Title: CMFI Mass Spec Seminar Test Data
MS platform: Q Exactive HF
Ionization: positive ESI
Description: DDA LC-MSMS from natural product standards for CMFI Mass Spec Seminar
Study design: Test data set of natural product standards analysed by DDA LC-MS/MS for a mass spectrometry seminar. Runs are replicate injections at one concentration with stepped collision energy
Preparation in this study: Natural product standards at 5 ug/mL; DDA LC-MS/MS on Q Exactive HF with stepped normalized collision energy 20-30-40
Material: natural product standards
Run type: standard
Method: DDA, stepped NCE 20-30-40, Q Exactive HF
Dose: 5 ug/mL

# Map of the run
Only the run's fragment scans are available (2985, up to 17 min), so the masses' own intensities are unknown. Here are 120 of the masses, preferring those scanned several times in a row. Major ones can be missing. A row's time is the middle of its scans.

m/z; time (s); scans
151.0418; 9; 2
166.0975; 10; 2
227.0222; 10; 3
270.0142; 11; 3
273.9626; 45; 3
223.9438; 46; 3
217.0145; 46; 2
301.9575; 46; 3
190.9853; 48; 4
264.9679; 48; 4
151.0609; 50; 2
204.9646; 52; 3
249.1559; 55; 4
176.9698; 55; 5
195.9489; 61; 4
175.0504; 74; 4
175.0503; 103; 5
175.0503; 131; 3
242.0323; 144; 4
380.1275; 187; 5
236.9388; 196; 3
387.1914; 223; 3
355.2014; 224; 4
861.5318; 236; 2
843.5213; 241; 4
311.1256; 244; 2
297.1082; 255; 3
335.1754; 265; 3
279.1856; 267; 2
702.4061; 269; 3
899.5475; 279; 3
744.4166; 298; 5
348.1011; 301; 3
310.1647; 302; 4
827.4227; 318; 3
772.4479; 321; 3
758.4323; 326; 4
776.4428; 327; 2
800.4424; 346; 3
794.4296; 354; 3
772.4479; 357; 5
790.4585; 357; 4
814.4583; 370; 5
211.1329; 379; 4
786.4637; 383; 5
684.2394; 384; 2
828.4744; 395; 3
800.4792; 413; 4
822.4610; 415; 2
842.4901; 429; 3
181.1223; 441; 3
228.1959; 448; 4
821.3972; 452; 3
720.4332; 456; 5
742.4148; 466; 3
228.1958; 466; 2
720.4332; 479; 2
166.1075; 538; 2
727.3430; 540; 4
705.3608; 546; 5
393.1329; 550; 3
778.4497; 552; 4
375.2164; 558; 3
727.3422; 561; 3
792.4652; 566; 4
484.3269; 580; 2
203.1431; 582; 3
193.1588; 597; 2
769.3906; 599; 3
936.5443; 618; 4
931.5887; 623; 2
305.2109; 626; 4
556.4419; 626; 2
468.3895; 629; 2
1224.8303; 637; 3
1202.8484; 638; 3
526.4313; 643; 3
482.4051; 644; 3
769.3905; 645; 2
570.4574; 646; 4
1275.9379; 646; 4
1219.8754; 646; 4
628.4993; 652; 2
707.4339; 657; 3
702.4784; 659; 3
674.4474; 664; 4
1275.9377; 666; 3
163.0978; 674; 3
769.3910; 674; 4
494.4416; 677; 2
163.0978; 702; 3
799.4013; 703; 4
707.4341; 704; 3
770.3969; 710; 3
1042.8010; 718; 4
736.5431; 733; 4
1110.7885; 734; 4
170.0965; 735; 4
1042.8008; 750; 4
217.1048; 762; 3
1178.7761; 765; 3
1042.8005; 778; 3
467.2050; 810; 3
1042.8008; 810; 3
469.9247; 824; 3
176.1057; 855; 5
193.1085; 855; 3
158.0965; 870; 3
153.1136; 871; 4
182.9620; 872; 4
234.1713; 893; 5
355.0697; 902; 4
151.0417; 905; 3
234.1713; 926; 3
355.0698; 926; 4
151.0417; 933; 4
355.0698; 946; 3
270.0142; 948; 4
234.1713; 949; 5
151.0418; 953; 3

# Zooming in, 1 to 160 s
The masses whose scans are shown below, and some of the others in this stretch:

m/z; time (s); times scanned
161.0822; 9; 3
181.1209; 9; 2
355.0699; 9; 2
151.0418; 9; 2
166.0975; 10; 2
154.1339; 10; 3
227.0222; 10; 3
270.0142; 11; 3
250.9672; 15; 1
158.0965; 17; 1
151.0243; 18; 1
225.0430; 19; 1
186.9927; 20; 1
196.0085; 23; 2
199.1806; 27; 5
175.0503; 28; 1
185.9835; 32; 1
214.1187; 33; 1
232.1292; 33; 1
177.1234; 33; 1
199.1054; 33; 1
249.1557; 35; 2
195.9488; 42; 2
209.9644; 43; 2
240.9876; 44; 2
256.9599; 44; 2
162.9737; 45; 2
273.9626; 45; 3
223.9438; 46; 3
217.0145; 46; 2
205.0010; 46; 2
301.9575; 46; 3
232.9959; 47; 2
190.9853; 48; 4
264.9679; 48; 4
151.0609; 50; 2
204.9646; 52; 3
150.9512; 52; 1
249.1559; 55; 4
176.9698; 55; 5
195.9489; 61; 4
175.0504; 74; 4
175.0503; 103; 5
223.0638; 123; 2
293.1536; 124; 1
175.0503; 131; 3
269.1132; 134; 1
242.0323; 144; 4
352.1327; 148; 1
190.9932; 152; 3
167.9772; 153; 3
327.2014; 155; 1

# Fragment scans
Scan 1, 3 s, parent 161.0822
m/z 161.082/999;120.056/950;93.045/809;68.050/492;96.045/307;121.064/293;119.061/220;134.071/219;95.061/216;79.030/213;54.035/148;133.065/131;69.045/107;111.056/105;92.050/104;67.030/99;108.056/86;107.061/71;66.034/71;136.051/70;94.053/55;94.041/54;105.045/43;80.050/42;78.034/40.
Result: The ion is C8H9N4+. Confidence 1.00.
Peak assignments: 161.082 C8H9N4+ precursor; 134.071 C7H8N3+; 121.064 C6H7N3+•; 120.056 C6H6N3+; 119.061 C7H7N2+; 108.056 C5H6N3+; 107.061 C6H7N2+; 105.045 C6H5N2+; 95.061 C5H7N2+; 94.041 C4H4N3+; 93.045 C5H5N2+; 92.050 C6H6N+; 80.050 C5H6N+; 79.030 C4H3N2+; 78.034 C5H4N+; 69.045 C3H5N2+; 68.050 C4H6N+; 67.030 C3H3N2+; 66.034 C4H4N+; 54.035 C3H4N+

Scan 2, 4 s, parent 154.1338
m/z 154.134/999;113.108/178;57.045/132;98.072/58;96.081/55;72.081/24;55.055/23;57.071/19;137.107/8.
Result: The ion is C8H16N3+. Confidence 1.00.
Peak assignments: 154.134 C8H16N3+ precursor; 137.107 C8H13N2+; 113.108 C6H13N2+; 98.072 C4H8N3+; 96.081 C6H10N+; 72.081 C4H10N+; 57.071 C4H9+; 57.045 C2H5N2+; 55.055 C4H7+

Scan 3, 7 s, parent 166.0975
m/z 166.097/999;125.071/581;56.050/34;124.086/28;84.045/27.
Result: The ion is C8H12N3O+. Confidence 0.96.
Peak assignments: 166.097 C8H12N3O+ precursor; 125.071 C6H9N2O+; 84.045 C4H6NO+; 56.050 C3H6N+

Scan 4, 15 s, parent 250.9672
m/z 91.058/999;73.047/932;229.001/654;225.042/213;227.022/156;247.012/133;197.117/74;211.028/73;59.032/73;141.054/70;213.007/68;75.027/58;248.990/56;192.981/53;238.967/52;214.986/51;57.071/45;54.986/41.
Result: Reads as metal adduct ion. Confidence 0.92.

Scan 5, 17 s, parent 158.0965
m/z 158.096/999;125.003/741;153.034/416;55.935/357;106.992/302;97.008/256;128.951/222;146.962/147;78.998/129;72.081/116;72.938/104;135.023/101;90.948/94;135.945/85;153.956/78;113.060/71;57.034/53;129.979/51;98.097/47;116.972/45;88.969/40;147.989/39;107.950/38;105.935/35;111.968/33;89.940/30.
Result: Unknown.

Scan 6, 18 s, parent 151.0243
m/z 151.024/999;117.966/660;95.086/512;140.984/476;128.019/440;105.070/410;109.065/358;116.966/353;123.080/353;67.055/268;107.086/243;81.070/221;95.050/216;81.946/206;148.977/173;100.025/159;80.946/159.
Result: No annotation.

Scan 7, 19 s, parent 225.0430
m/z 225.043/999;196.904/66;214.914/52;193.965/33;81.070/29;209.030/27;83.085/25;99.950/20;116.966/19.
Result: Reads as inorganic or metal-containing ion. Confidence 0.80.

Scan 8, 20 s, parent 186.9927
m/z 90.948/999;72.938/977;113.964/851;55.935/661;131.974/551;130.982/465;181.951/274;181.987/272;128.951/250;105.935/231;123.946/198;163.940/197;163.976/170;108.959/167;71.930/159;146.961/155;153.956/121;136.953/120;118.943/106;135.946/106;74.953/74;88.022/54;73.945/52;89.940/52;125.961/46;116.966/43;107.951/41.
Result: Reads as inorganic or metal-containing ion. Confidence 0.80.

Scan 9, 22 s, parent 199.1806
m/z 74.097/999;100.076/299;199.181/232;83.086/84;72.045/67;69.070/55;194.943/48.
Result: Ion C11H23N2O+, likely [M+H]+ of C11H22N2O; structure open. Confidence 0.96. Class: Organic carbonic acids and derivatives.
Candidates for C11H22N2O [M+H]+, with the chance of each: 3-cyclohexyl-1,1-diethylurea, CCN(CC)C(=O)NC1CCCCC1 (0.20); none of these (0.80)
Peak assignments: 199.181 C11H23N2O+ precursor; 100.076 C5H10NO+; 83.086 C6H11+; 74.097 C4H12N+; 72.045 C3H6NO+; 69.070 C5H9+

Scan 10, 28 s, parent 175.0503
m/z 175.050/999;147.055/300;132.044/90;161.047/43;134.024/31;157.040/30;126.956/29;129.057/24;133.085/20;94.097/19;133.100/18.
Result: The ion is C9H7N2O2+. Confidence 1.00.
Peak assignments: 175.050 C9H7N2O2+ precursor; 157.040 C9H5N2O+; 147.055 C8H7N2O+; 134.024 C7H4NO2+; 132.044 C8H6NO+

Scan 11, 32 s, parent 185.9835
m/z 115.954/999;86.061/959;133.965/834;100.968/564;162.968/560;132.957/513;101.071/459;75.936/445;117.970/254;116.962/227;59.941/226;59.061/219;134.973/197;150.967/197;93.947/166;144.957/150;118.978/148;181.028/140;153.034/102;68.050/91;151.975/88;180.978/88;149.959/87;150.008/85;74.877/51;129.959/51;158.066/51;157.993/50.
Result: Reads as inorganic or metal-containing ion. Confidence 0.80.

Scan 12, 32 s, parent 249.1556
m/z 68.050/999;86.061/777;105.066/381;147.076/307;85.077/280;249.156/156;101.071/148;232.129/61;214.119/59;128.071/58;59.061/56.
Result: [M+H]+ of Negamycin (C9H20N4O4); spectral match. CN(CC(=O)O)NC(=O)CC(N)CC(O)CN. (Organic acids and derivatives > Carboxylic acids and derivatives).
Peak assignments: 249.156 C9H21N4O4+ precursor; 232.129 C9H18N3O4+; 214.119 C9H16N3O3+; 147.076 C5H11N2O3+ (*CC(=O)NN(C)CC(=O)O); 128.071 C6H10NO2+; 105.066 C3H9N2O2+; 101.071 C4H9N2O+; 86.061 C4H8NO+; 85.077 C4H9N2+; 68.050 C4H6N+; 59.061 C2H7N2+

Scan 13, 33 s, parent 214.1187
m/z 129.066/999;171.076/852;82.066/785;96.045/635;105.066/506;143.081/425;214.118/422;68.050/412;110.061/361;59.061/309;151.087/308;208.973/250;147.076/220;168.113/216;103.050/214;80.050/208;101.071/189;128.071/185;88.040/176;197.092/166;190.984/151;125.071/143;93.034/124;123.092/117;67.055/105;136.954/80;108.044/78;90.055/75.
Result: Ion C9H16N3O3+, likely [M+H]+ of C9H15N3O3; structure open. Confidence 0.73. Class: Carboxylic acids and derivatives.
Peak assignments: 214.118 C9H16N3O3+ precursor; 197.092 C9H13N2O3+; 171.076 C7H11N2O3+; 168.113 C8H14N3O+; 151.087 C8H11N2O+; 147.076 C5H11N2O3+; 143.081 C6H11N2O2+; 129.066 C5H9N2O2+; 128.071 C6H10NO2+; 125.071 C6H9N2O+; 123.092 C7H11N2+; 110.061 C6H8NO+; 108.044 C6H6NO+; 105.066 C3H9N2O2+; 103.050 C3H7N2O2+; 101.071 C4H9N2O+; 96.045 C5H6NO+; 93.034 C6H5O+; 90.055 C3H8NO2+; 88.040 C3H6NO2+; 82.066 C5H8N+; 80.050 C5H6N+; 68.050 C4H6N+; 67.055 C5H7+; 59.061 C2H7N2+

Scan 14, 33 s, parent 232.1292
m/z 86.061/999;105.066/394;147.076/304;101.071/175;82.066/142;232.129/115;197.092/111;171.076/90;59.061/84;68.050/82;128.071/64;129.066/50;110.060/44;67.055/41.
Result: Elutes with scan 12, and together they fit one molecule, C9H20N4O4, as [M+H]+ there and [M+H-NH3]+ here. The ion is then C9H18N3O4+.
Peak assignments: 232.129 C9H18N3O4+ precursor; 197.092 C9H13N2O3+; 171.076 C7H11N2O3+; 147.076 C5H11N2O3+; 129.066 C5H9N2O2+; 128.071 C6H10NO2+; 110.060 C6H8NO+; 105.066 C3H9N2O2+; 101.071 C4H9N2O+; 86.061 C4H8NO+; 82.066 C5H8N+; 68.050 C4H6N+; 67.055 C5H7+; 59.061 C2H7N2+

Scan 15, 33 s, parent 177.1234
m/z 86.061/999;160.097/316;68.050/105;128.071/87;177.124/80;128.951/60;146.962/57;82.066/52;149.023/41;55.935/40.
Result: The ion is C7H17N2O3+. Confidence 1.00. Class: Carboxylic acids and derivatives.
Peak assignments: 177.124 C7H17N2O3+ precursor; 160.097 C7H14NO3+; 128.071 C6H10NO2+; 86.061 C4H8NO+; 82.066 C5H8N+; 68.050 C4H6N+

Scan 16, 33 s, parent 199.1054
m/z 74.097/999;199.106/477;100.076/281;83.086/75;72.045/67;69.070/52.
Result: The ion is C7H16N2NaO3+. Confidence 0.98. Class: Carboxylic acids and derivatives. This ion alone may not settle the call.
Peak assignments: 199.106 C7H16N2NaO3+ precursor; 100.076 C5H10NO+; 83.086 C6H11+; 74.097 C4H12N+; 72.045 C3H6NO+; 69.070 C5H9+

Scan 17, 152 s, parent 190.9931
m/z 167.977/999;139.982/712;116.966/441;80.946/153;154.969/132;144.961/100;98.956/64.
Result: Reads as inorganic or metal-containing ion. Confidence 0.80.

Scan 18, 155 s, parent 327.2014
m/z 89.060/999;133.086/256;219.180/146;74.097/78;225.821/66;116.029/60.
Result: Tentatively heptaethylene glycol, OCCOCCOCCOCCOCCOCCOCCO (C14H30O8, [M+H]+). Confidence 0.64. Class: Organooxygen compounds.
Candidates for C14H30O8 [M+H]+, with the chance of each: heptaethylene glycol, OCCOCCOCCOCCOCCOCCOCCO (0.64); none of these (0.36)
Peak assignments: 133.086 C6H13O3+; 89.060 C4H9O2+

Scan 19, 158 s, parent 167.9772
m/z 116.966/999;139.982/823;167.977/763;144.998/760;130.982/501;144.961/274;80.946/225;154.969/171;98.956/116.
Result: Reads as inorganic or metal-containing ion. Confidence 0.80.

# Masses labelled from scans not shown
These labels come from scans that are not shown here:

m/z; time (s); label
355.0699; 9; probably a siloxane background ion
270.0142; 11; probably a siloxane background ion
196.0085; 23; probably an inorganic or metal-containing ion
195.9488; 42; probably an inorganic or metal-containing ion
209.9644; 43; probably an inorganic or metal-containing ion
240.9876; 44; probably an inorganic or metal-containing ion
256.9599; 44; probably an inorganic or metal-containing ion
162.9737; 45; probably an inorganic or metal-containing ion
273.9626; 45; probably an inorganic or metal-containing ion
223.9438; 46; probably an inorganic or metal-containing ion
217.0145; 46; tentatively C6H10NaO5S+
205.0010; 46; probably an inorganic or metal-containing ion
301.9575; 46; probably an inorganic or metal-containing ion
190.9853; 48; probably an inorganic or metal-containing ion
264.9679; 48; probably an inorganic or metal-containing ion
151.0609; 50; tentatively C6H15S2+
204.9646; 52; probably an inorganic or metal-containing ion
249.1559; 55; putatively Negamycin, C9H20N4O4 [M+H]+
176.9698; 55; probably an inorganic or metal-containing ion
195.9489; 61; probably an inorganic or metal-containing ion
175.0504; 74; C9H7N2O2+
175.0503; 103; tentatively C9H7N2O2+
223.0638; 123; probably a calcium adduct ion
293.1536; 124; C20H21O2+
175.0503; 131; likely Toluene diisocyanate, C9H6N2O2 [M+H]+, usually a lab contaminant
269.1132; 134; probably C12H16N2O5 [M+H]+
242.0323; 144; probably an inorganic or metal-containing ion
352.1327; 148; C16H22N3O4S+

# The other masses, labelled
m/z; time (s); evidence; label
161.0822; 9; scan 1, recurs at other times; C8H9N4+ (perhaps background, or a peak's tail)
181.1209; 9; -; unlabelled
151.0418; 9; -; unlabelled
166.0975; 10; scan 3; C8H12N3O+
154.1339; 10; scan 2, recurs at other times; C8H16N3+ (perhaps background, or a peak's tail)
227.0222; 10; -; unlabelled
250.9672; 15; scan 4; probably a metal adduct ion
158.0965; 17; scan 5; unlabelled
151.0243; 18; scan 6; unlabelled
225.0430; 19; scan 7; probably an inorganic or metal-containing ion
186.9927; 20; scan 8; probably an inorganic or metal-containing ion
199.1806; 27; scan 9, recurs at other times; probably C11H22N2O [M+H]+ (perhaps background, or a peak's tail)
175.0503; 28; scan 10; C9H7N2O2+
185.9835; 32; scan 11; probably an inorganic or metal-containing ion
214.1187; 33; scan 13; probably C9H15N3O3 [M+H]+
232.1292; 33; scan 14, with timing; probably [M+H-NH3]+ of the molecule that gives 249.1557 (putatively Negamycin)
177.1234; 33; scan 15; C7H17N2O3+
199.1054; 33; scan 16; probably C7H16N2NaO3+
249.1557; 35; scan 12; putatively Negamycin, C9H20N4O4 [M+H]+
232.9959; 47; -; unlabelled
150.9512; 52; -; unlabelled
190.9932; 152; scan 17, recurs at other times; probably an inorganic or metal-containing ion (perhaps background, or a peak's tail)
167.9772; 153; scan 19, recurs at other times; probably an inorganic or metal-containing ion (perhaps background, or a peak's tail)
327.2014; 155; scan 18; tentatively heptaethylene glycol, C14H30O8 [M+H]+, usually a lab contaminant

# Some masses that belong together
- At 35 s, 2 masses probably come from one molecule, putatively Negamycin (C9H20N4O4): 249.1557 [M+H]+ and 232.1292 [M+H-NH3]+.